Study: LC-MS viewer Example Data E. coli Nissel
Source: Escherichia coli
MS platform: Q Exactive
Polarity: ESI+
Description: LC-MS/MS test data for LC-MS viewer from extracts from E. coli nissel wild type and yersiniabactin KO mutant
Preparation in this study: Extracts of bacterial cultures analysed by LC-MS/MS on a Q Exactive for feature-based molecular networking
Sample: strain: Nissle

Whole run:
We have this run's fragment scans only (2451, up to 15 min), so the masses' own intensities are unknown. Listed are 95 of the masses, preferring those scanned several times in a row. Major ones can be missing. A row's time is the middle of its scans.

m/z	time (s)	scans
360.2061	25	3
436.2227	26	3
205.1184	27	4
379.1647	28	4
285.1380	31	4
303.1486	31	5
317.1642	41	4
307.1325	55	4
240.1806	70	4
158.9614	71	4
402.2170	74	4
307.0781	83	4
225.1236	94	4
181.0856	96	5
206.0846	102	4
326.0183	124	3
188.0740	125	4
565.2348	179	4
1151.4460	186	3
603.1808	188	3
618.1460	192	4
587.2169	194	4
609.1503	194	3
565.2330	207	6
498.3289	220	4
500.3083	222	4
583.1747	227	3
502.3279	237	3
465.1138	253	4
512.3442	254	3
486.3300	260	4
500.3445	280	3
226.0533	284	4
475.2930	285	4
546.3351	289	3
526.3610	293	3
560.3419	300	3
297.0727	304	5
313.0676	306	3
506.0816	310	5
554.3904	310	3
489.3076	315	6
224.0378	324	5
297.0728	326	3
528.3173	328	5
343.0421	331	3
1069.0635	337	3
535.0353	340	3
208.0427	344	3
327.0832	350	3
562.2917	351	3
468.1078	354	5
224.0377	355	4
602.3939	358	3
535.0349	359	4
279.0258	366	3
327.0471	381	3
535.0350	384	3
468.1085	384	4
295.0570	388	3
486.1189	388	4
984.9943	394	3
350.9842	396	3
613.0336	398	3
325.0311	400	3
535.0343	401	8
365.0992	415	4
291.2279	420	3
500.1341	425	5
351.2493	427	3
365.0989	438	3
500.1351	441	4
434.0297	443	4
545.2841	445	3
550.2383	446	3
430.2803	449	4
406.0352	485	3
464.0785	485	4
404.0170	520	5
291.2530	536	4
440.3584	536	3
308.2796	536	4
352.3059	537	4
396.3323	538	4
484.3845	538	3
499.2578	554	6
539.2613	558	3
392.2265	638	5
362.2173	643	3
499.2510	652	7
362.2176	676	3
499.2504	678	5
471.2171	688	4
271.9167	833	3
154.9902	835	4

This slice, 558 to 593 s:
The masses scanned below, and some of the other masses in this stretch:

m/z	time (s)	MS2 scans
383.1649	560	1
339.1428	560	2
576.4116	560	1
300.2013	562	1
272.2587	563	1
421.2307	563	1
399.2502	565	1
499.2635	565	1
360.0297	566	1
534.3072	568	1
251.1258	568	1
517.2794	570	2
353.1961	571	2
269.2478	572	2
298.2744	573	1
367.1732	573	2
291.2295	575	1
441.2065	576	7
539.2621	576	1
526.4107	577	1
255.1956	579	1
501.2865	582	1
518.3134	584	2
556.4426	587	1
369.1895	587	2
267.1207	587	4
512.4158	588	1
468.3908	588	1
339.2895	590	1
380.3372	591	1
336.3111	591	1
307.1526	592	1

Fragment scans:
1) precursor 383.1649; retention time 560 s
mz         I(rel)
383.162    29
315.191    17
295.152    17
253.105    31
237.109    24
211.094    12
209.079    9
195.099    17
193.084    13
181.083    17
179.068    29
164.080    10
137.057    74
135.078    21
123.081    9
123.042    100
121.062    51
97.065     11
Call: Ion C17H28NaO8+, likely [M+Na]+ of C17H28O8; structure open. Confidence 0.82.
Peak assignments: 97.065: C6H9O+; 121.062: C6H10NaO+; 123.042: C5H8NaO2+; 123.081: C8H11O+; 135.078: C7H12NaO+; 137.057: C6H10NaO2+; 179.068: C8H12NaO3+; 181.083: C8H14NaO3+; 193.084: C9H14NaO3+; 195.099: C9H16NaO3+; 209.079: C9H14NaO4+; 211.094: C9H16NaO4+; 237.109: C11H18NaO4+; 253.105: C11H18NaO5+; 295.152: C14H24NaO5+ (loss of C3H4O3)

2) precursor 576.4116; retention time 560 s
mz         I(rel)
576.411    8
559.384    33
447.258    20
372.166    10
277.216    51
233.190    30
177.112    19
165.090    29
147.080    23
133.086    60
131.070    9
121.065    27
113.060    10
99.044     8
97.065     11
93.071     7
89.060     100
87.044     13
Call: [M+NH4]+ of C30H54O9; best candidate, uncertain: Anapoe-X-114, CC(C)(C)CC(C)(C)c1ccc(OCCOCCOCCOCCOCCOCCOCCOCCO)cc1. Confidence 0.51.
Candidates for C30H54O9 [M+NH4]+, with the chance of each: 0.51 Anapoe-X-114, CC(C)(C)CC(C)(C)c1ccc(OCCOCCOCCOCCOCCOCCOCCOCCO)cc1; 0.11 CCCCCCCCc1ccc(OCCOCCOCCOCCOCCOCCOCCOCCO)cc1; 0.38 something else
Peak assignments: 87.044: C4H7O2+; 89.060: C4H9O2+; 93.071: C7H9+; 97.065: C6H9O+; 99.044: C5H7O2+; 113.060: C6H9O2+; 121.065: C8H9O+; 131.070: C6H11O3+; 133.086: C6H13O3+; 147.080: C10H11O+; 165.090: C10H13O2+; 177.112: C8H17O4+; 233.190: C16H25O+; 277.216: C18H29O2+; 447.258: C22H39O9+; 559.384: C30H55O9+ (loss of NH3); 576.411: C30H58NO9+ (precursor)

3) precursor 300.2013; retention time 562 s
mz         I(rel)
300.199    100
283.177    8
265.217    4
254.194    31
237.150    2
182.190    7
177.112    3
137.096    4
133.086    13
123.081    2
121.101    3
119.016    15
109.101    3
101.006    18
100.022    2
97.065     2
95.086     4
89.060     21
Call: Best ion formula, uncertain: C16H30NO2S+. Confidence 0.69.
Peak assignments: 95.086: C7H11+; 97.065: C6H9O+; 100.022: C4H6NS+; 101.006: C4H5OS+; 109.101: C8H13+; 119.016: C4H7O2S+; 121.101: C9H13+; 123.081: C8H11O+; 137.096: C9H13O+; 182.190: C12H24N+; 254.194: C15H28NS+ (loss of CH2O2); 300.199: C16H30NO2S+ (precursor)

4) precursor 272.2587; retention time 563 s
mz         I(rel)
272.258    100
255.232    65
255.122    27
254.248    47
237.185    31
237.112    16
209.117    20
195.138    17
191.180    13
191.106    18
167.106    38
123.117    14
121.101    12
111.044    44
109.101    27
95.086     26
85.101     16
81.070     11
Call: Ion C16H34NO2+, likely [M+H]+ of C16H33NO2; structure open. Confidence 0.79.
Candidates for C16H33NO2 [M+H]+, with the chance of each: 0.14 Myristoyl Ethanolamide, CCCCCCCCCCCCCC(=O)NCCO; 0.86 something else
Peak assignments: 81.070: C6H9+; 85.101: C6H13+; 95.086: C7H11+; 109.101: C8H13+; 121.101: C9H13+; 123.117: C9H15+; 191.180: C14H23+; 254.248: C16H32NO+ (loss of H2O); 255.232: C16H31O2+ (loss of NH3); 272.258: C16H34NO2+ (precursor)

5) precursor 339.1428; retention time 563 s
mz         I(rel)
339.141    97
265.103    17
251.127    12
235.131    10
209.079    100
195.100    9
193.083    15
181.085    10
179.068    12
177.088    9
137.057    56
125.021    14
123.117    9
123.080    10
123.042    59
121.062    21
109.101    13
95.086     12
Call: Ion C15H24NaO7+, likely [M+Na]+ of C15H24O7; structure open. Confidence 0.88.
Peak assignments: 95.086: C7H11+; 109.101: C8H13+; 121.062: C6H10NaO+; 123.042: C5H8NaO2+; 123.080: C8H11O+; 123.117: C9H15+; 125.021: C4H6NaO3+; 137.057: C6H10NaO2+; 177.088: C9H14NaO2+; 179.068: C8H12NaO3+; 181.085: C10H13O3+; 193.083: C9H14NaO3+; 195.100: C9H16NaO3+; 209.079: C9H14NaO4+; 235.131: C12H20NaO3+; 251.127: C14H19O4+; 265.103: C12H18NaO5+ (loss of C3H6O2); 339.141: C15H24NaO7+ (precursor)

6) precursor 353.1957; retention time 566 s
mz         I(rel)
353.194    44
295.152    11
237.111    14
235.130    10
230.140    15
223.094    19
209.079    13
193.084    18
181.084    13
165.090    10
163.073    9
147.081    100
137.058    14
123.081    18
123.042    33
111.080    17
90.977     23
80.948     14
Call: Fragments with one fitting formula: 123.081 C8H11O+.

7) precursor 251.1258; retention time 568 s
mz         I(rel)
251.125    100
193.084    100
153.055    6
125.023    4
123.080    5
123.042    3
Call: Ion C12H20NaO4+, likely [M+Na]+ of C12H20O4; structure open. Confidence 0.72.
Peak assignments: 123.080: C8H11O+; 153.055: C8H9O3+; 193.084: C9H14NaO3+ (loss of C3H6O); 251.125: C12H20NaO4+ (precursor)

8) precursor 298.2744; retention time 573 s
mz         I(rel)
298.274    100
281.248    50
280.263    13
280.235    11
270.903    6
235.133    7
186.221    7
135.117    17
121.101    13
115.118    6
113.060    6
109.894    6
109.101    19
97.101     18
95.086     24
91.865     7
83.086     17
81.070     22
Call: Tentatively the lipid NAE 16:1 (C18H35NO2, [M+H]+). Confidence 0.64.
Peak assignments: 81.070: C6H9+; 83.086: C6H11+; 95.086: C7H11+; 97.101: C7H13+; 109.101: C8H13+; 113.060: C6H9O2+; 121.101: C9H13+; 135.117: C10H15+; 186.221: C12H28N+; 280.263: C18H34NO+ (loss of H2O); 281.248: C18H33O2+ (loss of NH3); 298.274: C18H36NO2+ (precursor)

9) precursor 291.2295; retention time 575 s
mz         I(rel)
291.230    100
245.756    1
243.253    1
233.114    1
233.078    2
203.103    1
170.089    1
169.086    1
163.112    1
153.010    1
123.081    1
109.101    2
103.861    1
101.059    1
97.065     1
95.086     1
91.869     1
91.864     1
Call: Ion formula C17H32NaO2+; adduct and structure open. This ion alone may not settle the call.

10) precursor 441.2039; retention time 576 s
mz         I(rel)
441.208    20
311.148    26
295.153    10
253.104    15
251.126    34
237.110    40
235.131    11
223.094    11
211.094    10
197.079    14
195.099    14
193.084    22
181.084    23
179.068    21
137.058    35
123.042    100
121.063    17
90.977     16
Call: Probably not a sample metabolite as such: magnesium adduct ion, MgC17H34N2O8Na+. Confidence 0.56.

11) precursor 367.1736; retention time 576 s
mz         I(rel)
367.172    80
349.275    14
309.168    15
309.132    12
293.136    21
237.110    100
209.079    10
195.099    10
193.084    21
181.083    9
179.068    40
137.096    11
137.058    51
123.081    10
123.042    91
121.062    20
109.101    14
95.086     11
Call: Ion C17H28NaO7+, likely [M+Na]+ of C17H28O7; structure open. Confidence 0.82.
Peak assignments: 95.086: C7H11+; 109.101: C8H13+; 121.062: C6H10NaO+; 123.042: C5H8NaO2+; 123.081: C8H11O+; 137.058: C6H10NaO2+; 137.096: C9H13O+; 179.068: C8H12NaO3+; 181.083: C8H14NaO3+; 193.084: C9H14NaO3+; 195.099: C9H16NaO3+; 209.079: C9H14NaO4+; 237.110: C11H18NaO4+; 293.136: C14H22NaO5+ (loss of C3H6O2); 367.172: C17H28NaO7+ (precursor)

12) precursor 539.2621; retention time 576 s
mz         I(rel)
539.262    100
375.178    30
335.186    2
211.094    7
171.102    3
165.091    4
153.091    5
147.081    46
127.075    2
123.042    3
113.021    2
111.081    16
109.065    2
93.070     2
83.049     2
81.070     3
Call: Ion C29H40NaO8+, likely [M+Na]+ of C29H40O8; structure open. Confidence 0.82.
Peak assignments: 81.070: C6H9+; 109.065: C7H9O+; 111.081: C7H11O+; 113.021: C3H6NaO3+; 123.042: C5H8NaO2+; 147.081: C10H11O+; 153.091: C9H13O2+; 165.091: C10H13O2+; 171.102: C9H15O3+; 211.094: C9H16NaO4+; 375.178: C19H28NaO6+; 539.262: C29H40NaO8+ (precursor)

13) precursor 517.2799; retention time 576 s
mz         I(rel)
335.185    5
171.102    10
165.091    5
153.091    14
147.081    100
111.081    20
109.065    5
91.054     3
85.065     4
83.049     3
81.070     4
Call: Ion C29H41O8+, likely [M+H]+ of C29H40O8; structure open. Confidence 0.87.
Peak assignments: 85.065: C5H9O+; 109.065: C7H9O+; 111.081: C7H11O+; 147.081: C10H11O+; 153.091: C9H13O2+; 165.091: C10H13O2+; 171.102: C9H15O3+; 335.185: C19H27O5+

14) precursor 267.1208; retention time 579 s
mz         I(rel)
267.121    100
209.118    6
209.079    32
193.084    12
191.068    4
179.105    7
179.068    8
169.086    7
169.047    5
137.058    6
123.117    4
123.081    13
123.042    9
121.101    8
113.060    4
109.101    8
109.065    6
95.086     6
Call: Ion C12H20NaO5+, likely [M+Na]+ of C12H20O5; structure open. Confidence 0.83.
Peak assignments: 95.086: C7H11+; 109.065: C7H9O+; 109.101: C8H13+; 113.060: C6H9O2+; 121.101: C9H13+; 123.042: C5H8NaO2+; 123.081: C8H11O+; 123.117: C9H15+; 137.058: C6H10NaO2+; 169.047: C6H10NaO4+ (loss of C6H10O); 169.086: C9H13O3+ (loss of C3H7NaO2); 179.068: C8H12NaO3+ (loss of C4H8O2); 179.105: C9H16NaO2+ (loss of C3H4O3); 191.068: C9H12NaO3+ (loss of C3H8O2); 193.084: C9H14NaO3+ (loss of C3H6O2); 209.079: C9H14NaO4+ (loss of C3H6O); 209.118: C12H17O3+; 267.121: C12H20NaO5+ (precursor)

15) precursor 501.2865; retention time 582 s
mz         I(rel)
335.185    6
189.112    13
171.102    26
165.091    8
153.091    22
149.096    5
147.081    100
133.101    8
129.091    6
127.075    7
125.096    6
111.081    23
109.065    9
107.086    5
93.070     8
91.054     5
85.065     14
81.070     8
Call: Ion C29H41O7+, likely [M+H]+ of C29H40O7; structure open. Confidence 0.81. Likely class: Benzene and substituted derivatives.
Candidates for C29H40O7 [M+H]+, with the chance of each: 0.09 CCCc1ccc(C2OC(C(O)CO)C3OC(c4ccc(CCCO)cc4)OC(CCC)C3O2)cc1 (in silico); 0.03 CCCc1ccc(C2OC(C(O)CO)C3OC(c4ccc(CCOC)cc4)OC(CCC)C3O2)cc1; 0.88 something else
Peak assignments: 81.070: C6H9+; 85.065: C5H9O+; 91.054: C7H7+; 93.070: C7H9+; 107.086: C8H11+; 109.065: C7H9O+; 111.081: C7H11O+; 125.096: C8H13O+; 127.075: C7H11O2+; 129.091: C7H13O2+; 133.101: C10H13+; 147.081: C10H11O+; 149.096: C10H13O+; 153.091: C9H13O2+; 165.091: C10H13O2+; 171.102: C9H15O3+; 189.112: C9H17O4+; 335.185: C19H27O5+

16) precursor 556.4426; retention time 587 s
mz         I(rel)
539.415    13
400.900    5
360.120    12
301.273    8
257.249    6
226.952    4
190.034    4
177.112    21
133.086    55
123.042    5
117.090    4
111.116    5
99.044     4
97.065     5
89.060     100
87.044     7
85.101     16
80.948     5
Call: [M+NH4]+ of C28H58O9; a weak lead is Octaethylene glycol monododecyl ether, CCCCCCCCCCCCOCCOCCOCCOCCOCCOCCOCCOCCO or something close to it. Confidence 0.55. Likely class: Organooxygen compounds.
Peak assignments: 85.101: C6H13+; 87.044: C4H7O2+; 89.060: C4H9O2+; 97.065: C6H9O+; 99.044: C5H7O2+; 111.116: C8H15+; 117.090: C6H13O2+; 133.086: C6H13O3+; 177.112: C8H17O4+; 257.249: C16H33O2+; 301.273: C18H37O3+; 539.415: C28H59O9+ (loss of NH3)

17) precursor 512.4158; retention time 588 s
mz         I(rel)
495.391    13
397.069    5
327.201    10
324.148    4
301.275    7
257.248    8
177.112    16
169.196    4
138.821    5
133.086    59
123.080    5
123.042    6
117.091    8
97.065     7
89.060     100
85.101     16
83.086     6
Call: [M+NH4]+ of C26H54O8; a weak lead is Dodecylheptaglycol, CCCCCCCCCCCCOCCOCCOCCOCCOCCOCCOCCO or something close to it. Confidence 0.69. Likely class: Organooxygen compounds.
Peak assignments: 83.086: C6H11+; 85.101: C6H13+; 89.060: C4H9O2+; 97.065: C6H9O+; 117.091: C6H13O2+; 123.080: C8H11O+; 133.086: C6H13O3+; 169.196: C12H25+; 177.112: C8H17O4+; 257.248: C16H33O2+; 327.201: C14H31O8+; 495.391: C26H55O8+ (loss of NH3)

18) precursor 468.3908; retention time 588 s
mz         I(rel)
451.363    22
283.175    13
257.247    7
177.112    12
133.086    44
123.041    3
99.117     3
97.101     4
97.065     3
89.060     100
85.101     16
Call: Ion C24H54NO7+, likely [M+NH4]+ of C24H50O7; structure open. Confidence 0.81. Likely class: Organooxygen compounds.
Candidates for C24H50O7 [M+NH4]+, with the chance of each: 0.38 Hexaethylene glycol monododecyl ether, CCCCCCCCCCCCOCCOCCOCCOCCOCCOCCO; 0.05 CCCCCCCCCCC(C)OCCOCCOCCOCCOCCOCCO (in silico); 0.57 something else
Peak assignments: 85.101: C6H13+; 97.101: C7H13+; 257.247: C16H33O2+; 283.175: C12H27O7+; 451.363: C24H51O7+ (loss of NH3)

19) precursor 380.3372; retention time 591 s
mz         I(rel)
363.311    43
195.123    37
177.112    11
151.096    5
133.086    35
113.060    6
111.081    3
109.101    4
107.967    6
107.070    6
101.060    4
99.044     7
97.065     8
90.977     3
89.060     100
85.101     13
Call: [M+NH4]+ of C20H42O5; probably 3,6,9,12-Tetraoxatetracosan-1-ol, CCCCCCCCCCCCOCCOCCOCCOCCO or a near isomer. Confidence 0.81. Likely class: Organooxygen compounds.
Peak assignments: 85.101: C6H13+; 97.065: C6H9O+; 99.044: C5H7O2+; 101.060: C5H9O2+; 107.070: C4H11O3+; 113.060: C6H9O2+; 151.096: C6H15O4+; 195.123: C8H19O5+; 363.311: C20H43O5+ (loss of NH3)

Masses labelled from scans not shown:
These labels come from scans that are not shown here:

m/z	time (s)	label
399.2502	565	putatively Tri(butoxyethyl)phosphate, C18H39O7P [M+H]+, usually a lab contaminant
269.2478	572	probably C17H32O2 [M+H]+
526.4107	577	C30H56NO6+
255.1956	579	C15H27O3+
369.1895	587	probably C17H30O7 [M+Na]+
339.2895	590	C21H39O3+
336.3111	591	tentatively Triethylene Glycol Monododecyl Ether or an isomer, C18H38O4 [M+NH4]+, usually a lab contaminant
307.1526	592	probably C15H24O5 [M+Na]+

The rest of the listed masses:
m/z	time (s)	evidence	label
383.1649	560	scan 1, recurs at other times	probably C17H28O8 [M+Na]+ (perhaps background, or a peak's tail)
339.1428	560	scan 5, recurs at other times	probably C15H24O7 [M+Na]+ (perhaps background, or a peak's tail)
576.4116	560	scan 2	tentatively Anapoe-X-114, C30H54O9 [M+NH4]+, usually a lab contaminant
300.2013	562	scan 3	tentatively C16H30NO2S+
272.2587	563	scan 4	probably C16H33NO2 [M+H]+
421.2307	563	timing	probably [M+Na]+ of the molecule that gives 399.2502 (putatively Tri(butoxyethyl)phosphate), usually a lab contaminant
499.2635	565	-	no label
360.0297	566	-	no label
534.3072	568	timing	probably [M+NH4]+ of the molecule that gives 517.2794 (C29H40O8)
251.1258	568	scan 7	probably C12H20O4 [M+Na]+
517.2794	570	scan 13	probably C29H40O8 [M+H]+
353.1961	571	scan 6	no label
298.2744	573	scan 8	tentatively NAE 16:1, C18H35NO2 [M+H]+
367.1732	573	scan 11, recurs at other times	probably C17H28O7 [M+Na]+ (perhaps background, or a peak's tail)
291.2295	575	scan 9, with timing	probably [M+Na]+ of the molecule that gives 269.2478 (C17H32O2)
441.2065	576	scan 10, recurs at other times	probably a magnesium adduct ion (perhaps background, or a peak's tail)
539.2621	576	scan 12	probably C29H40O8 [M+Na]+
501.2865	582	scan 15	probably C29H40O7 [M+H]+
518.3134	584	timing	probably [M+NH4]+ of the molecule that gives 501.2865 (C29H40O7)
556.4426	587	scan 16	tentatively Octaethylene glycol monododecyl ether or an isomer, C28H58O9 [M+NH4]+, usually a lab contaminant
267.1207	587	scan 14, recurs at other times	probably C12H20O5 [M+Na]+ (perhaps background, or a peak's tail)
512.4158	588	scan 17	tentatively Dodecylheptaglycol or an isomer, C26H54O8 [M+NH4]+, usually a lab contaminant
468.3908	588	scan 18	probably C24H50O7 [M+NH4]+
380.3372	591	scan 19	likely 3,6,9,12-Tetraoxatetracosan-1-ol or an isomer, C20H42O5 [M+NH4]+, usually a lab contaminant

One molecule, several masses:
- At 565 s, 2 masses probably come from one molecule, putatively Tri(butoxyethyl)phosphate (C18H39O7P), usually a lab contaminant: 399.2502 [M+H]+ and 421.2307 [M+Na]+.
- At 570 s, 2 masses probably come from one molecule, C29H40O8: 517.2794 [M+H]+ and 534.3072 [M+NH4]+.
- At 572 s, 2 masses probably come from one molecule, C17H32O2: 269.2478 [M+H]+ and 291.2295 [M+Na]+.
- At 582 s, 2 masses probably come from one molecule, C29H40O7: 501.2865 [M+H]+ and 518.3134 [M+NH4]+.